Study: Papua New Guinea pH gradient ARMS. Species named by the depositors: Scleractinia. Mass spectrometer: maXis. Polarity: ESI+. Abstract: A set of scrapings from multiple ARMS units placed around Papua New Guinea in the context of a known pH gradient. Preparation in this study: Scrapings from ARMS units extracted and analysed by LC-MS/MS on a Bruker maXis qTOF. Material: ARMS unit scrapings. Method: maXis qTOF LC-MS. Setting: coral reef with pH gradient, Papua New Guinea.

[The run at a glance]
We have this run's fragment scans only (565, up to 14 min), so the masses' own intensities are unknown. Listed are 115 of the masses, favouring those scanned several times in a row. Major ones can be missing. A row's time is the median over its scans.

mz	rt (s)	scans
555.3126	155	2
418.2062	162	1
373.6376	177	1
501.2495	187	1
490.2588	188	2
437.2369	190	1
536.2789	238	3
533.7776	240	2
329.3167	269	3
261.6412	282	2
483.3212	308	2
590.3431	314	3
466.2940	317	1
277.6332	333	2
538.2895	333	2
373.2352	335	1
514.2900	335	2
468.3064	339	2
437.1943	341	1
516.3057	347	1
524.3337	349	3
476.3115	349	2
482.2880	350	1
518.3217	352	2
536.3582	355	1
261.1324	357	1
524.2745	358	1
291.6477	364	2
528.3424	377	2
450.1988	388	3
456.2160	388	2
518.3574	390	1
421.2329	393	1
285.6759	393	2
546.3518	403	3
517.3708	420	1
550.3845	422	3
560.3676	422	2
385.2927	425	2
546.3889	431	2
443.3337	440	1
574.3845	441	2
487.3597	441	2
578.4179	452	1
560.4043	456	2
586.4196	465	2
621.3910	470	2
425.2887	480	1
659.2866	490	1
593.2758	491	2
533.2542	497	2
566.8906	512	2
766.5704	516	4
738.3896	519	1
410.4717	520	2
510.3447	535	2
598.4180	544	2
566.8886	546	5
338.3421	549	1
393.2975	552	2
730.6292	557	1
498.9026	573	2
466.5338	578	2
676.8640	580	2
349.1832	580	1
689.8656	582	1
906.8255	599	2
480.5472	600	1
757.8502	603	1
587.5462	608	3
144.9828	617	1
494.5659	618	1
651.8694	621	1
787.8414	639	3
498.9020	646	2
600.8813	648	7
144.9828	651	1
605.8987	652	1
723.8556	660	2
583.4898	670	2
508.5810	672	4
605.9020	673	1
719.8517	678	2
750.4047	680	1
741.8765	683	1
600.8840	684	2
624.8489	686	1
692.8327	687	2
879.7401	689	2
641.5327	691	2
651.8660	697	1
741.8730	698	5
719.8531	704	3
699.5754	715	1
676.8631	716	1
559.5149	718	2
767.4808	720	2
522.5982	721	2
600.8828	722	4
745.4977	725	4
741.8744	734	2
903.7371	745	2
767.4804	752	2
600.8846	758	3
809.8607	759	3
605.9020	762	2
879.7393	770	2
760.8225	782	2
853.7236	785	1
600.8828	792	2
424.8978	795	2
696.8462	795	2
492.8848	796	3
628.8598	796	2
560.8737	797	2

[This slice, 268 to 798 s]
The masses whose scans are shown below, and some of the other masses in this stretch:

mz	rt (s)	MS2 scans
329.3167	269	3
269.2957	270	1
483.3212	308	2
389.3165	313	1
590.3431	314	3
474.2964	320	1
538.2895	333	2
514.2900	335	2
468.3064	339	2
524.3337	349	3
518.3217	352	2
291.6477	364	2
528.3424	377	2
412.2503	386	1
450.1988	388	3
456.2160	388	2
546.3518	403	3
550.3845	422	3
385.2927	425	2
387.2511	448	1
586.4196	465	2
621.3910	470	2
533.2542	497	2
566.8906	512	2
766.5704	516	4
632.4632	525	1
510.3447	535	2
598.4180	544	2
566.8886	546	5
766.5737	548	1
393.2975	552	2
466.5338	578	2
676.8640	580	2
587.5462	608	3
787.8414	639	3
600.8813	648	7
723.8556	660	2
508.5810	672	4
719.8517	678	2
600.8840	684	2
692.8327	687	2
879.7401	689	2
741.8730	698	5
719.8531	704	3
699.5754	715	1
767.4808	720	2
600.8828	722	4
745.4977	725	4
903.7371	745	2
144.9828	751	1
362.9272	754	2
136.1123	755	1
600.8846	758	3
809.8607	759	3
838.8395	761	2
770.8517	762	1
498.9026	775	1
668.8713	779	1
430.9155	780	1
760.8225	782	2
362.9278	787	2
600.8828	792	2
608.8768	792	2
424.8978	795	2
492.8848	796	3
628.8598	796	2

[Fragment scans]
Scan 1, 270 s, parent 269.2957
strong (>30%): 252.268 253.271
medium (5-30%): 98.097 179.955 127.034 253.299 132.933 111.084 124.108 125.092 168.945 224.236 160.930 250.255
Best ion formula, uncertain: C17H37N2+. Some main peaks are unassigned, so the spectrum may be mixed.

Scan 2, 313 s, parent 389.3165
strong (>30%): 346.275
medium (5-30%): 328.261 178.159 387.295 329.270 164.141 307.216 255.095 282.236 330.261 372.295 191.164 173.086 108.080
Best ion formula, uncertain: C24H41N2O2+. (p = 0.63).
Peaks:
  346.275 = C22H36NO2+ (loss of C2H5N)
  328.261 = C22H34NO+ (loss of C2H7NO)
  178.159 = C12H20N+
  164.141 = C11H18N+
  108.080 = C7H10N+

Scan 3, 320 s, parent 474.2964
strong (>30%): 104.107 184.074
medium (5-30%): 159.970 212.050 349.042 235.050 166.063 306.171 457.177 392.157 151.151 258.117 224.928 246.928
A weak lead: LPC 16:2, C24H46NO7P, [M+H-H2O]+.

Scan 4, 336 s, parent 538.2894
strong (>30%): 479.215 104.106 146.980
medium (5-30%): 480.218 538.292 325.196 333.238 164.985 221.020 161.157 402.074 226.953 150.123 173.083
A weak lead: LPC 18:4, C26H46NO7P, [M+Na]+. (p = 0.58).
Peaks:
  538.292 = C26H46NNaO7P+ (precursor)
  479.215 = C23H37NaO7P+ (loss of C3H9N)
  146.980 = C2H5NaO4P+
  104.106 = C5H14NO+

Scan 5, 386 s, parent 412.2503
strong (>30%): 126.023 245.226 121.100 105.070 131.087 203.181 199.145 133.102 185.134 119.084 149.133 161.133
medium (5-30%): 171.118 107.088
A weak lead: FA 20:4 amide of taurine, C22H37NO4S, [M+H]+. (p = 0.62).
Peaks:
  245.226 = C18H29+ (loss of C4H9NO4S)
  149.133 = C11H17+
  133.102 = C10H13+
  131.087 = C7H15S+
  126.023 = C2H8NO3S+
  121.100 = C9H13+
  119.084 = C9H11+
  105.070 = C8H9+

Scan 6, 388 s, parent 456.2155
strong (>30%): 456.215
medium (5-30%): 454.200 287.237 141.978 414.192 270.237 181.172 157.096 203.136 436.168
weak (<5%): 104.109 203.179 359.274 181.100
Elutes with scan 5, and the two masses fit one molecule, C22H37NO4S, as [M+H]+ there and [M+2Na-H]+ here. From this scan alone: Best ion formula, uncertain: C22H35NO7P+. Possibly formed in the source.

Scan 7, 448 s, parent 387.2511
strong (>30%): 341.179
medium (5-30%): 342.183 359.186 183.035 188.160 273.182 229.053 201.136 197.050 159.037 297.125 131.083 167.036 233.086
Best ion formula, uncertain: C22H36NaO4+. Some main peaks are unassigned, so the spectrum may be mixed.

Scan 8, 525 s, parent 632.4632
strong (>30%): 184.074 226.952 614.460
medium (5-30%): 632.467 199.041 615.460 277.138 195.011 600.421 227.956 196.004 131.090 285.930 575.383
Probably PC O-26:2, C34H66NO7P, as [M+H]+.

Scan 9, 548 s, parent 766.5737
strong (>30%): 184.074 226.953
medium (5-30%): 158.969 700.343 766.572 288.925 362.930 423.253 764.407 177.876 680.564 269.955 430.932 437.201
Best ion formula, uncertain: C44H81NO7P+. Some main peaks are unassigned, so the spectrum may be mixed.

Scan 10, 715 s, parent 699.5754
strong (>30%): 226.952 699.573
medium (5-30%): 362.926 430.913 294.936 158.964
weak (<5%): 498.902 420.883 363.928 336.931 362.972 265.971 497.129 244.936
Reads as inorganic or metal-containing ion. This scan alone may not settle the call. (p = 0.60)

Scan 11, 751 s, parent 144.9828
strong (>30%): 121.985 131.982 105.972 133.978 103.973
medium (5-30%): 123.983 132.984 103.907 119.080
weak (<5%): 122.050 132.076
Reads as inorganic or metal-containing ion. (p = 0.80)

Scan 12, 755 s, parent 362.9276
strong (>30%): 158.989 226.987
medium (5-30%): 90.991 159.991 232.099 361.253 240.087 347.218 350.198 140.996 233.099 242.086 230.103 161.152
Reads as salt cluster ion. This scan alone may not settle the call. (p = 0.73)

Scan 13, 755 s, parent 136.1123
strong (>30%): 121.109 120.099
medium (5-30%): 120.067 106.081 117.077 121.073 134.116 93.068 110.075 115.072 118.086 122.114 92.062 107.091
Best ion formula, uncertain: C9H14N+. Some main peaks are unassigned, so the spectrum may be mixed.

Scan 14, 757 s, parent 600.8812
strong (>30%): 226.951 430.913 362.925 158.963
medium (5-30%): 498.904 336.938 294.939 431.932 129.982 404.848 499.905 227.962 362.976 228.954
Reads as inorganic or metal-containing ion. (p = 0.80)

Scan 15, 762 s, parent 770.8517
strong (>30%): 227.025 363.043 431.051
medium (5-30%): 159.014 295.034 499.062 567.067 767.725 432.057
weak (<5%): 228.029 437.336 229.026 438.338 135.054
Reads as salt cluster ion. This scan alone may not settle the call. (p = 0.88)

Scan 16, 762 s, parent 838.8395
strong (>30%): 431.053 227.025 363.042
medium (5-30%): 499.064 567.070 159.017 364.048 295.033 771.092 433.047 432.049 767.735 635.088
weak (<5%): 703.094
Reads as salt cluster ion. This scan alone may not settle the call. (p = 0.91)

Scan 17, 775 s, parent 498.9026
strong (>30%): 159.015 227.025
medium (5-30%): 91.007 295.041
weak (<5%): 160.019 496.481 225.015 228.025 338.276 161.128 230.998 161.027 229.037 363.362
Reads as salt cluster ion. This scan alone may not settle the call. (p = 0.65)

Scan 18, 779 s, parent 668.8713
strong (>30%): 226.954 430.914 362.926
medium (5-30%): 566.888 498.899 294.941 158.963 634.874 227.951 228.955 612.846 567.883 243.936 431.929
Reads as inorganic or metal-containing ion. (p = 0.80)

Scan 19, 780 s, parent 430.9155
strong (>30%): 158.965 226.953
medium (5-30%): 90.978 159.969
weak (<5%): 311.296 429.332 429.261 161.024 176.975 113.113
Reads as salt cluster ion. (p = 0.80)

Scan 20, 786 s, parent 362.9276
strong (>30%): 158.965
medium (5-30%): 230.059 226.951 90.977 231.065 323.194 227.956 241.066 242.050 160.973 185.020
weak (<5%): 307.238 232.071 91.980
Reads as salt cluster ion. (p = 0.80)

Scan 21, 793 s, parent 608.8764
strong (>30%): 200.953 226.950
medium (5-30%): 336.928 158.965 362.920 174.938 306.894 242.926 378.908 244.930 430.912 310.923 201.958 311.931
Reads as inorganic or metal-containing ion. This scan alone may not settle the call. (p = 0.78)

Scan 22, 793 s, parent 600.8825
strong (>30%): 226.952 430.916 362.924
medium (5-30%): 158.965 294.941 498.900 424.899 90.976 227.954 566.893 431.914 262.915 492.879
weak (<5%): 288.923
Reads as inorganic or metal-containing ion. (p = 0.80)

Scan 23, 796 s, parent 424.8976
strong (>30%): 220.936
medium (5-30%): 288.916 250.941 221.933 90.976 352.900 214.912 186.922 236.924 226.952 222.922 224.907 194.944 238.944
Reads as inorganic or metal-containing ion. This scan alone may not settle the call. (p = 0.62)

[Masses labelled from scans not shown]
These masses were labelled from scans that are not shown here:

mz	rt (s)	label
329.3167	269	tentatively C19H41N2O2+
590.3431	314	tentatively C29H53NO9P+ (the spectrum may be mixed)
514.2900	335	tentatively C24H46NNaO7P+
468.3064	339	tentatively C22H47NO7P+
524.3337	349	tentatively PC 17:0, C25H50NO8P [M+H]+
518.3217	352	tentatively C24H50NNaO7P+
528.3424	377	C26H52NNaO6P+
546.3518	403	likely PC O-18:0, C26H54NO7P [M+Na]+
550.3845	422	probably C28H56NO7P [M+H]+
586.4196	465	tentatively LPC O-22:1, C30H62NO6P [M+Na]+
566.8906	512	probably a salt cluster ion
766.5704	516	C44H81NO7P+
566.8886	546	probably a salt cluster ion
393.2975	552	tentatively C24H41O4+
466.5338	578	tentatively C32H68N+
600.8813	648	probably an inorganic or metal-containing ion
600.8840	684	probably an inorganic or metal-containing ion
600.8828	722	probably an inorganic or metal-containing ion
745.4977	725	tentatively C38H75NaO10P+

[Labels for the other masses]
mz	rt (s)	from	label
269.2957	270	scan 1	tentatively C17H37N2+ (the spectrum may be mixed)
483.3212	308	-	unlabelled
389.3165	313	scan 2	tentatively C24H41N2O2+
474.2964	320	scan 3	tentatively LPC 16:2, C24H46NO7P [M+H-H2O]+
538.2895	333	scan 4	tentatively LPC 18:4, C26H46NO7P [M+Na]+
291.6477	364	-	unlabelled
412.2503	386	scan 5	tentatively FA 20:4 amide of taurine, C22H37NO4S [M+H]+
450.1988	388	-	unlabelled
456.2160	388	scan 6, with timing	tentatively C22H35NO7P+, though it may just be [M+2Na-H]+ of the molecule that gives 412.2503 (tentatively FA 20:4 amide of taurine)
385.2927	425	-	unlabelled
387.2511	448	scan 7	tentatively C22H36NaO4+ (the spectrum may be mixed)
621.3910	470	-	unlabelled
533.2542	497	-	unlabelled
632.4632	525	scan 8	likely PC O-26:2, C34H66NO7P [M+H]+
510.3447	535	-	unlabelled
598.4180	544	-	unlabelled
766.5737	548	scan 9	tentatively C44H81NO7P+ (the spectrum may be mixed)
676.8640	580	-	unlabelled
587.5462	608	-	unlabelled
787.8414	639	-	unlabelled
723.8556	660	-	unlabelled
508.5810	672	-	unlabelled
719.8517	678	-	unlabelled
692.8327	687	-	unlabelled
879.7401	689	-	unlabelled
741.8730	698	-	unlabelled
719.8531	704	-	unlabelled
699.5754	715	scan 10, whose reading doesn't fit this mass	unlabelled
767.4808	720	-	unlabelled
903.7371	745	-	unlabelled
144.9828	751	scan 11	probably an inorganic or metal-containing ion
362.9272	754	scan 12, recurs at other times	probably a salt cluster ion (perhaps background, or a peak's tail)
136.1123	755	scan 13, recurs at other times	tentatively C9H14N+ (the spectrum may be mixed) (perhaps background, or a peak's tail)
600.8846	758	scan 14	probably an inorganic or metal-containing ion
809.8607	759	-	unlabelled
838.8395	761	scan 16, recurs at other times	probably a salt cluster ion (perhaps background, or a peak's tail)
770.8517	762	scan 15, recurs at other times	probably a salt cluster ion (perhaps background, or a peak's tail)
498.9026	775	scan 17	probably a salt cluster ion
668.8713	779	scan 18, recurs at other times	probably an inorganic or metal-containing ion (perhaps background, or a peak's tail)
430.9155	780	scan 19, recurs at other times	probably a salt cluster ion (perhaps background, or a peak's tail)
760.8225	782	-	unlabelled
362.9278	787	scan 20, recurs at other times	probably a salt cluster ion (perhaps background, or a peak's tail)
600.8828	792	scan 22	probably an inorganic or metal-containing ion
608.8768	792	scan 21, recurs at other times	probably an inorganic or metal-containing ion (perhaps background, or a peak's tail)
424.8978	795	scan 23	probably an inorganic or metal-containing ion
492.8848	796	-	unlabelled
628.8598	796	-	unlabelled